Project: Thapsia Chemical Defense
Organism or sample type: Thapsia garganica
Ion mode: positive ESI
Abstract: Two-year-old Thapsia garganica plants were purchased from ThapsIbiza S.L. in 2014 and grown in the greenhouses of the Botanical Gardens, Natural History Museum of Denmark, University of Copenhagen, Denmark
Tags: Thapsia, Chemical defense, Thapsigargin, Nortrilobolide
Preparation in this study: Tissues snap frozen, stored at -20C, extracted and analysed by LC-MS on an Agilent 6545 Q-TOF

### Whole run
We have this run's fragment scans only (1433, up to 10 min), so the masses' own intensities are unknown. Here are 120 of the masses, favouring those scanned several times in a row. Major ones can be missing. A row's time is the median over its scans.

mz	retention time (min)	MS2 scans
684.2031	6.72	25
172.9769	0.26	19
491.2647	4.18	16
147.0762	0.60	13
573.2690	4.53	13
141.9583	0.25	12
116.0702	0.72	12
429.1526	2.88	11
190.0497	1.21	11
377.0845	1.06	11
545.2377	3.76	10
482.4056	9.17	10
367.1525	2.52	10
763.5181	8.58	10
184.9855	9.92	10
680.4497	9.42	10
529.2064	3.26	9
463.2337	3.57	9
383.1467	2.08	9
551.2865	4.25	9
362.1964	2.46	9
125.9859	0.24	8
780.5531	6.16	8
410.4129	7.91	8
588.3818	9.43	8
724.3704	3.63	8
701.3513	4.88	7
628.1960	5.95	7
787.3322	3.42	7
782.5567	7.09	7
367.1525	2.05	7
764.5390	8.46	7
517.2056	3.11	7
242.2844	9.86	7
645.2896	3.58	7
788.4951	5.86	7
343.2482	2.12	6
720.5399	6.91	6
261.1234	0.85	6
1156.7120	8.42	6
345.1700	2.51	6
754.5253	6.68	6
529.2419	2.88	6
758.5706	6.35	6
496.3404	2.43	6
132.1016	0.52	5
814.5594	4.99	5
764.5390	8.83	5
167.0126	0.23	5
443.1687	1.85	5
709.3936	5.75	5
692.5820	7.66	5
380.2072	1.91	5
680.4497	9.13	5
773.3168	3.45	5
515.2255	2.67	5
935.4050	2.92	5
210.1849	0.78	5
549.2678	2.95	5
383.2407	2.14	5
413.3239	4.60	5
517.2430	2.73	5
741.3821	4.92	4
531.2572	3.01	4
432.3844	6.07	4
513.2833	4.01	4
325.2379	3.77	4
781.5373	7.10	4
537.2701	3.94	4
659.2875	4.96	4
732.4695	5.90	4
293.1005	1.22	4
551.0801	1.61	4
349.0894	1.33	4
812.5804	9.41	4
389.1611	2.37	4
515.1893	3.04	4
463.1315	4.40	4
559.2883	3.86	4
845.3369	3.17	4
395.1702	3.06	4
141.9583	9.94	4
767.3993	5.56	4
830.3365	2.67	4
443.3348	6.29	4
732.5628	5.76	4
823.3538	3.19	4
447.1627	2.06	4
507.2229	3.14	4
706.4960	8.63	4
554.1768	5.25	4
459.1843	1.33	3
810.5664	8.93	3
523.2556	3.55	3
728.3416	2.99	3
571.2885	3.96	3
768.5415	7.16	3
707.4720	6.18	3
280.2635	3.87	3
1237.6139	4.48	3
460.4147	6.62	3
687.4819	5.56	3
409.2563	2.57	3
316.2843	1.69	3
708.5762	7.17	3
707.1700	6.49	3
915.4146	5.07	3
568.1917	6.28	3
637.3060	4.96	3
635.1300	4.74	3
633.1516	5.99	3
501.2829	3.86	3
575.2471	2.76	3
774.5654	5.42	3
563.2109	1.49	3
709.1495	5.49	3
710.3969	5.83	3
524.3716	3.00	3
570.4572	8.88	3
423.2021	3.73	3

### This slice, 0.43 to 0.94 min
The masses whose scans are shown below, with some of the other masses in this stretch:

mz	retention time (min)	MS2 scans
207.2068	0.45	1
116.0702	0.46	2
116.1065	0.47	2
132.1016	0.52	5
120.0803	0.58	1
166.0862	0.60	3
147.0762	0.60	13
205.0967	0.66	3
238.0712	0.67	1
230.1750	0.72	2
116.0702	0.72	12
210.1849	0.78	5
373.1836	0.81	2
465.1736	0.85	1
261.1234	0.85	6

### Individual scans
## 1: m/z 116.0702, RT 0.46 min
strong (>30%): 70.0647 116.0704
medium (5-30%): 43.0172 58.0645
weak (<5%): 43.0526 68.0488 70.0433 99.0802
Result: Tentatively Proline, O=C(O)C1CCCN1 (C5H9NO2, [M+H]+). Estimated probability 0.58. Likely class: Carboxylic acids and derivatives.
Peaks:
- m/z 43.0172 C2H3O+ (C3H7NO lost)
- m/z 58.0645 C3H8N+ (C2H2O2 lost)
- m/z 70.0647 C4H8N+ (CH2O2 lost)
- m/z 116.0704 C5H10NO2+ (precursor)
Candidates for C5H9NO2 [M+H]+, with the chance of each:
- Proline, O=C(O)C1CCCN1, p=0.58
- something else, p=0.42

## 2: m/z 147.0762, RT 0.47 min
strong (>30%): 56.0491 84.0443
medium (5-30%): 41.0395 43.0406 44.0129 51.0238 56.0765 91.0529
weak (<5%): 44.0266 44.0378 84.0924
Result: [M+H]+ of C5H10N2O3, probably Glutamine, NC(=O)CCC(N)C(=O)O. Estimated probability 0.87. Likely class: Carboxylic acids and derivatives.
Peaks:
- m/z 44.0129 CH2NO+
- m/z 51.0238 C4H3+
- m/z 56.0491 C3H6N+ (C2H5NO3 lost)
- m/z 84.0443 C4H6NO+ (CH5NO2 lost)
Candidates for C5H10N2O3 [M+H]+, with the chance of each:
- Glutamine, NC(=O)CCC(N)C(=O)O, p=0.87
- something else, p=0.13

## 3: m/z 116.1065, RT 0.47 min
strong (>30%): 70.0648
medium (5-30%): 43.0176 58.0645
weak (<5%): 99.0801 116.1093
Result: Composition C6H14NO+; not identified further. Estimated probability 1.00.
Peaks:
- m/z 43.0176 C2H3O+ (C4H11N lost)
- m/z 58.0645 C3H8N+ (C3H6O lost)
- m/z 70.0648 C4H8N+ (C2H6O lost)

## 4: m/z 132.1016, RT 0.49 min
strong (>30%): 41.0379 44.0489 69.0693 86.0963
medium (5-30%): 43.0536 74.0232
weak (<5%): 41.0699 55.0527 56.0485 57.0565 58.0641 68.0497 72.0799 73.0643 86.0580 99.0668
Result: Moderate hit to Isoleucine, O=C(O)C(N)C(C)CC; C6H13NO2 as [M+H]+. The formula is firmer than the structure. The spectrum does not separate it from Norleucine (CCCCC(N)C(=O)O).
Peaks:
- m/z 41.0379 C3H5+ (C3H9NO2 lost)
- m/z 44.0489 C2H6N+ (C4H8O2 lost)
- m/z 56.0485 C3H6N+ (C3H8O2 lost)
- m/z 58.0641 C3H8N+ (C3H6O2 lost)
- m/z 69.0693 C5H9+ (CH5NO2 lost)
- m/z 73.0643 C4H9O+ (C2H5NO lost)
- m/z 86.0963 C5H12N+ (CH2O2 lost)

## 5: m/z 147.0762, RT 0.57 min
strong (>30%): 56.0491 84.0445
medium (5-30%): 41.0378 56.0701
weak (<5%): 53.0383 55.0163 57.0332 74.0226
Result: [M+H]+ of C5H10N2O3, probably Glutamine, NC(=O)CCC(N)C(=O)O. Estimated probability 0.88.
Peaks:
- m/z 41.0378 C3H5+
- m/z 56.0491 C3H6N+ (C2H5NO3 lost)
- m/z 84.0445 C4H6NO+ (CH5NO2 lost)
Candidates for C5H10N2O3 [M+H]+, with the chance of each:
- Glutamine, NC(=O)CCC(N)C(=O)O, p=0.88
- something else, p=0.12

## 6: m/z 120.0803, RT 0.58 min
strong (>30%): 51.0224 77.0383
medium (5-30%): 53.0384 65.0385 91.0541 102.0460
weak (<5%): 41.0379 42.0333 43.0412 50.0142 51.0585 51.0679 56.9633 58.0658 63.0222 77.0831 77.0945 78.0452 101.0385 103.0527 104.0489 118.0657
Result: Composition C8H10N+; not identified further. Estimated probability 1.00. Likely class: Benzene and substituted derivatives.
Peaks:
- m/z 41.0379 C3H5+ (C5H5N lost)
- m/z 51.0224 C4H3+ (C4H7N lost)
- m/z 53.0384 C4H5+ (C4H5N lost)
- m/z 65.0385 C5H5+ (C3H5N lost)
- m/z 77.0383 C6H5+ (C2H5N lost)
- m/z 91.0541 C7H7+ (CH3N lost)

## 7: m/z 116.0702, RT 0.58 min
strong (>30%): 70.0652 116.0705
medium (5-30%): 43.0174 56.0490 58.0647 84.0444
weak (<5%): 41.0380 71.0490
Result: Ion C5H10NO2+, likely [M+H]+ of C5H9NO2; structure open. Estimated probability 0.89.
Peaks:
- m/z 43.0174 C2H3O+ (C3H7NO lost)
- m/z 56.0490 C3H6N+ (C2H4O2 lost)
- m/z 58.0647 C3H8N+ (C2H2O2 lost)
- m/z 70.0652 C4H8N+ (CH2O2 lost)
- m/z 84.0444 C4H6NO+ (CH4O lost)
- m/z 116.0705 C5H10NO2+ (precursor)
Candidates for C5H9NO2 [M+H]+, with the chance of each:
- Proline, O=C(O)C1CCCN1, p=0.46
- 4-iminopentanoic acid, CC(=N)CCC(=O)O, p=0.06
- something else, p=0.48

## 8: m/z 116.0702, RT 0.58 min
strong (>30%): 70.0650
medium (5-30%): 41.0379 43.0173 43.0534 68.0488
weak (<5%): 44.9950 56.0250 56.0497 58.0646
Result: Tentatively Proline, O=C(O)C1CCCN1 (C5H9NO2, [M+H]+). Estimated probability 0.60.
Peaks:
- m/z 41.0379 C3H5+ (C2H5NO2 lost)
- m/z 43.0173 C2H3O+ (C3H7NO lost)
- m/z 43.0534 C3H7+ (C2H3NO2 lost)
- m/z 68.0488 C4H6N+ (CH4O2 lost)
- m/z 70.0650 C4H8N+ (CH2O2 lost)
Candidates for C5H9NO2 [M+H]+, with the chance of each:
- Proline, O=C(O)C1CCCN1, p=0.60
- something else, p=0.40

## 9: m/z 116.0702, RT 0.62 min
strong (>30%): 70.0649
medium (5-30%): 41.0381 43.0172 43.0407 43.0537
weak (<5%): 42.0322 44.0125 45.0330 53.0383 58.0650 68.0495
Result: Neutral formula C5H9NO2 ([M+H]+); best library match Proline, SMILES O=C(O)C1CCCN1. Isomers are not excluded.
Peaks:
- m/z 41.0381 C3H5+ (C2H5NO2 lost)
- m/z 43.0537 C3H7+ (C2H3NO2 lost)
- m/z 53.0383 C4H5+ (CH5NO2 lost)
- m/z 68.0495 C4H6N+ (CH4O2 lost)
- m/z 70.0649 C4H8N+ pyrrolinium (proline/pyrrolidine immonium)

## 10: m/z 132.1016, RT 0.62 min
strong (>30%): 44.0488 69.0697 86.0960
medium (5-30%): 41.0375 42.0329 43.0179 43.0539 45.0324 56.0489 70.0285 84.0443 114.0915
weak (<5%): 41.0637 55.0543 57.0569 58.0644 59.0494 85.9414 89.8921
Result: Formula C6H13NO2, ion [M+H]+. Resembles Isoleucine (O=C(O)C(N)C(C)CC) but not peak for peak; possibly an isomer. Could also be Leucine (CC(C)CC(N)C(=O)O).
Peaks:
- m/z 41.0375 C3H5+ (C3H9NO2 lost)
- m/z 42.0329 C2H4N+ (C4H10O2 lost)
- m/z 44.0488 C2H6N+ (C4H8O2 lost)
- m/z 45.0324 C2H5O+ (C4H9NO lost)
- m/z 55.0543 C4H7+ (C2H7NO2 lost)
- m/z 56.0489 C3H6N+ (C3H8O2 lost)
- m/z 58.0644 C3H8N+ (C3H6O2 lost)
- m/z 69.0697 C5H9+ (CH5NO2 lost)
- m/z 86.0960 C5H12N+ (CH2O2 lost)

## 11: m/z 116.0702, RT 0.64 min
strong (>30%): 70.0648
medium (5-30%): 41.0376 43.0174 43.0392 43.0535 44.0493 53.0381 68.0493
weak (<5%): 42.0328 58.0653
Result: [M+H]+, C5H9NO2, O=C(O)C1CCCN1, Proline [level 2]. Compound class: Organic acids and derivatives > Carboxylic acids and derivatives.
Peaks:
- m/z 41.0376 C3H5+ (C2H5NO2 lost)
- m/z 42.0328 C2H4N+ (C3H6O2 lost)
- m/z 43.0535 C3H7+ (C2H3NO2 lost)
- m/z 44.0493 C2H6N+ (C3H4O2 lost)
- m/z 53.0381 C4H5+ (CH5NO2 lost)
- m/z 68.0493 C4H6N+ (CH4O2 lost)
- m/z 70.0648 C4H8N+ pyrrolinium (proline/pyrrolidine immonium)

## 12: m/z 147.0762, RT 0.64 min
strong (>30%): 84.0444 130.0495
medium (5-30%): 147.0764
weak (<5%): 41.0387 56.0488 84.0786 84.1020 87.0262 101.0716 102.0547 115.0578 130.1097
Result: [M+H]+, C5H10N2O3, N=C(O)CCC(N)C(=O)O, Glutamine [level 2]. Class: Carboxylic acids and derivatives.
Peaks:
- m/z 56.0488 C3H6N+ (C2H5NO3 lost)
- m/z 84.0444 C4H6NO+ (CH5NO2 lost)
- m/z 101.0716 C4H9N2O+ (CH2O2 lost)
- m/z 102.0547 C4H8NO2+ (CH3NO lost)
- m/z 130.0495 C5H8NO3+ (NH3 lost)
- m/z 147.0764 C5H11N2O3+ (precursor)

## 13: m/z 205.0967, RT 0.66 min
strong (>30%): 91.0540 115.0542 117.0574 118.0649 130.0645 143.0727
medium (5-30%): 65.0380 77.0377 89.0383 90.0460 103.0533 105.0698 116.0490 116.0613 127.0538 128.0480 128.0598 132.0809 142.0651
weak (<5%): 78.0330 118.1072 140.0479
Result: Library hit: Tryptophan; C11H12N2O2; [M+H]+; OC(=O)C(N)Cc1c[nH]c2ccccc12. Compound class: Indoles and derivatives.
Peaks:
- m/z 65.0380 C5H5+
- m/z 77.0377 C6H5+ phenyl
- m/z 89.0383 C7H5+
- m/z 91.0540 C7H7+
- m/z 103.0533 C8H7+
- m/z 105.0698 C8H9+
- m/z 115.0542 C9H7+ (C2H6N2O2 lost)
- m/z 116.0613 C9H8+•
- m/z 117.0574 C8H7N+•
- m/z 118.0649 C8H8N+ (*c1c[nH]c2ccccc12)
- m/z 127.0538 C10H7+ (CH6N2O2 lost)
- m/z 130.0645 C9H8N+ indolylmethyl (quinolinium)
- m/z 132.0809 C9H10N+ (*Cc1c[nH]c2ccccc12)
- m/z 142.0651 C10H8N+ (CH5NO2 lost)
- m/z 143.0727 C10H9N+•

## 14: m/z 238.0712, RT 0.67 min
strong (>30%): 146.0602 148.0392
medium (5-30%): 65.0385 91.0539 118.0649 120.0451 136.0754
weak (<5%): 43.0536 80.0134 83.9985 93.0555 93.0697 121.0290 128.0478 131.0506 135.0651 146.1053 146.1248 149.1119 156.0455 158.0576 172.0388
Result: Ion C11H12NO5+, likely [M+H]+ of C11H11NO5; structure open. Estimated probability 0.93.
Peaks:
- m/z 65.0385 C5H5+
- m/z 80.0134 C4H2NO+
- m/z 91.0539 C7H7+
- m/z 118.0649 C8H8N+
- m/z 120.0451 C7H6NO+
- m/z 136.0754 C8H10NO+
- m/z 146.0602 C9H8NO+ (C2H4O4 lost)
- m/z 148.0392 C8H6NO2+ (C3H6O3 lost)

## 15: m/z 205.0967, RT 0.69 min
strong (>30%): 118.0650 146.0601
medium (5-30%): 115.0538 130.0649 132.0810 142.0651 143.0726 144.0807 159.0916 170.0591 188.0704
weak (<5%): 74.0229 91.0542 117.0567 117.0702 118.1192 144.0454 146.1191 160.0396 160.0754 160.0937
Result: Neutral formula C11H12N2O2 ([M+H]+); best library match Tryptophan, SMILES NC(Cc1c[nH]c2ccccc12)C(=O)O. Compound class: Organoheterocyclic compounds > Indoles and derivatives.
Peaks:
- m/z 74.0229 C2H4NO2+
- m/z 91.0542 C7H7+
- m/z 115.0538 C9H7+ (C2H6N2O2 lost)
- m/z 117.0702 C9H9+ (C2H4N2O2 lost)
- m/z 118.0650 C8H8N+ (*c1c[nH]c2ccccc12)
- m/z 130.0649 C9H8N+ indolylmethyl (quinolinium)
- m/z 132.0810 C9H10N+ (*Cc1c[nH]c2ccccc12)
- m/z 142.0651 C10H8N+ (CH5NO2 lost)
- m/z 144.0807 C10H10N+ (CH3NO2 lost)
- m/z 146.0601 C9H8NO+ (C2H5NO lost)
- m/z 159.0916 C10H11N2+ tryptophan immonium
- m/z 160.0754 C10H10NO+ (CH3NO lost)
- m/z 170.0591 C11H8NO+ (H2O + NH3 lost)
- m/z 188.0704 C11H10NO2+ (NH3 lost)

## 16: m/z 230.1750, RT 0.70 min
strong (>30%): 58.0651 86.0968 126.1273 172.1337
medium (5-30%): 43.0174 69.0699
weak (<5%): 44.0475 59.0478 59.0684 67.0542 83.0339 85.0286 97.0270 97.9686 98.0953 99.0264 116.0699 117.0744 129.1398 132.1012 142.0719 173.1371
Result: Ion C12H24NO3+, likely [M+H]+ of C12H23NO3; structure open. Estimated probability 0.91.
Peaks:
- m/z 43.0174 C2H3O+
- m/z 58.0651 C3H8N+
- m/z 69.0699 C5H9+
- m/z 86.0968 C5H12N+
- m/z 126.1273 C8H16N+
- m/z 172.1337 C9H18NO2+ (C3H6O lost)
Candidates for C12H23NO3 [M+H]+, with the chance of each:
- 4-methyl-2-[(2-methyl-4-oxopentan-2-yl)amino]pentanoic acid, CC(=O)CC(C)(C)NC(CC(C)C)C(=O)O, p=0.08
- CCC(C)C(NC(C)(C)CC(C)=O)C(=O)O (in silico), p=0.05
- something else, p=0.87

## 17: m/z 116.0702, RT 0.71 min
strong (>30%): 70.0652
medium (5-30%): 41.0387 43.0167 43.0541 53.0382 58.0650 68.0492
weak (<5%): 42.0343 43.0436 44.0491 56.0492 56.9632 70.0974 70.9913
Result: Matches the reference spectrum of Proline. Formula C5H9NO2, ion [M+H]+, structure O=C(O)C1CCCN1. Belongs to Organic acids and derivatives > Carboxylic acids and derivatives.
Peaks:
- m/z 41.0387 C3H5+ (C2H5NO2 lost)
- m/z 42.0343 C2H4N+ (C3H6O2 lost)
- m/z 43.0541 C3H7+ (C2H3NO2 lost)
- m/z 44.0491 C2H6N+ (C3H4O2 lost)
- m/z 53.0382 C4H5+ (CH5NO2 lost)
- m/z 68.0492 C4H6N+ (CH4O2 lost)
- m/z 70.0652 C4H8N+ pyrrolinium (proline/pyrrolidine immonium)

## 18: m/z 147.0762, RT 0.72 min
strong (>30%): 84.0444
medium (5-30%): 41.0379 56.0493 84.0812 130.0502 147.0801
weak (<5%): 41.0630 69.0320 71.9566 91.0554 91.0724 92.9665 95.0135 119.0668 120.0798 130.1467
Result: [M+H]+, C5H10N2O3, OC(=N)CCC(N)C(=O)O, Glutamine [level 2].
Peaks:
- m/z 41.0379 C3H5+
- m/z 56.0493 C3H6N+ (C2H5NO3 lost)
- m/z 84.0444 C4H6NO+ (CH5NO2 lost)
- m/z 130.0502 C5H8NO3+ (NH3 lost)

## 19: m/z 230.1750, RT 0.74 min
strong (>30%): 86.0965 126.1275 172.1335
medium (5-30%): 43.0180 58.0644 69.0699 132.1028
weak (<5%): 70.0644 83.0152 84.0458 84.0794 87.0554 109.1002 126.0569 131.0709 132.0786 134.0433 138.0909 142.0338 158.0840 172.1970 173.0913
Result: Ion C12H24NO3+, likely [M+H]+ of C12H23NO3; structure open. Estimated probability 0.90. Likely class: Carboxylic acids and derivatives.
Peaks:
- m/z 43.0180 C2H3O+
- m/z 58.0644 C3H8N+
- m/z 69.0699 C5H9+
- m/z 86.0965 C5H12N+
- m/z 126.1275 C8H16N+
- m/z 172.1335 C9H18NO2+ (C3H6O lost)
Candidates for C12H23NO3 [M+H]+, with the chance of each:
- 4-methyl-2-[(2-methyl-4-oxopentan-2-yl)amino]pentanoic acid, CC(=O)CC(C)(C)NC(CC(C)C)C(=O)O, p=0.08
- CCC(C)C(NC(C)(C)CC(C)=O)C(=O)O (in silico), p=0.05
- something else, p=0.87

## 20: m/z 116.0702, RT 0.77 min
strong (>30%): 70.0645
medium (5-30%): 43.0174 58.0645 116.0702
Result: Composition C5H10NO2+; not identified further. Estimated probability 1.00. Likely class: Carboxylic acids and derivatives. Possibly formed in the source.
Peaks:
- m/z 43.0174 C2H3O+ (C3H7NO lost)
- m/z 58.0645 C3H8N+ (C2H2O2 lost)
- m/z 70.0645 C4H8N+ (CH2O2 lost)
- m/z 116.0702 C5H10NO2+ (precursor)

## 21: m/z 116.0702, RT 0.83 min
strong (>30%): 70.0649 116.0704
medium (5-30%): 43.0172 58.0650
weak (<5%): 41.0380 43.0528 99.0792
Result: Composition C5H10NO2+; not identified further. Estimated probability 1.00. Likely class: Carboxylic acids and derivatives. Possibly formed in the source.
Peaks:
- m/z 43.0172 C2H3O+ (C3H7NO lost)
- m/z 58.0650 C3H8N+ (C2H2O2 lost)
- m/z 70.0649 C4H8N+ (CH2O2 lost)
- m/z 116.0704 C5H10NO2+ (precursor)

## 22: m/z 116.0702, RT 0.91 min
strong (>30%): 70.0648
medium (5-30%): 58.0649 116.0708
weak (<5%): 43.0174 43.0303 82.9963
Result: Composition C5H10NO2+; not identified further. Estimated probability 1.00. Likely class: Carboxylic acids and derivatives. Possibly formed in the source.
Peaks:
- m/z 58.0649 C3H8N+ (C2H2O2 lost)
- m/z 70.0648 C4H8N+ (CH2O2 lost)
- m/z 116.0708 C5H10NO2+ (precursor)

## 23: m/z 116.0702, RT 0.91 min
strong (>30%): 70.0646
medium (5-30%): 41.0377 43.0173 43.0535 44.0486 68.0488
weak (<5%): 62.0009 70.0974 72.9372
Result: Neutral formula C5H9NO2 ([M+H]+); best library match Proline, SMILES O=C(O)C1CCCN1. No standard was run, so an isomer is possible.
Peaks:
- m/z 41.0377 C3H5+ (C2H5NO2 lost)
- m/z 43.0535 C3H7+ (C2H3NO2 lost)
- m/z 44.0486 C2H6N+ (C3H4O2 lost)
- m/z 68.0488 C4H6N+ (CH4O2 lost)
- m/z 70.0646 C4H8N+ pyrrolinium (proline/pyrrolidine immonium)

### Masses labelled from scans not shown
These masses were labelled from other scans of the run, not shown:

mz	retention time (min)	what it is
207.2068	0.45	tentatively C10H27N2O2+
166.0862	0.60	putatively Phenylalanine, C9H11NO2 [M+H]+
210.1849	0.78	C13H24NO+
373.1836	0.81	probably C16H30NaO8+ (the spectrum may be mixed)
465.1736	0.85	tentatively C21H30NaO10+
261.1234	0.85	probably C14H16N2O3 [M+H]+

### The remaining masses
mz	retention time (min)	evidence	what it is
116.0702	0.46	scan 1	tentatively Proline, C5H9NO2 [M+H]+
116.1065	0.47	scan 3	C6H14NO+
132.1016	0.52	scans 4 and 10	tentatively Isoleucine or an isomer, C6H13NO2 [M+H]+
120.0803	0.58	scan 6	C8H10N+
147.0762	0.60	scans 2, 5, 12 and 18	likely Glutamine, C5H10N2O3 [M+H]+
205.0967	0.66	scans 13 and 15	putatively Tryptophan, C11H12N2O2 [M+H]+
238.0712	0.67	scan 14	probably C11H11NO5 [M+H]+
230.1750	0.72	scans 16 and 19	probably C12H23NO3 [M+H]+
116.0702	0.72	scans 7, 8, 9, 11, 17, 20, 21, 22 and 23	putatively Proline, C5H9NO2 [M+H]+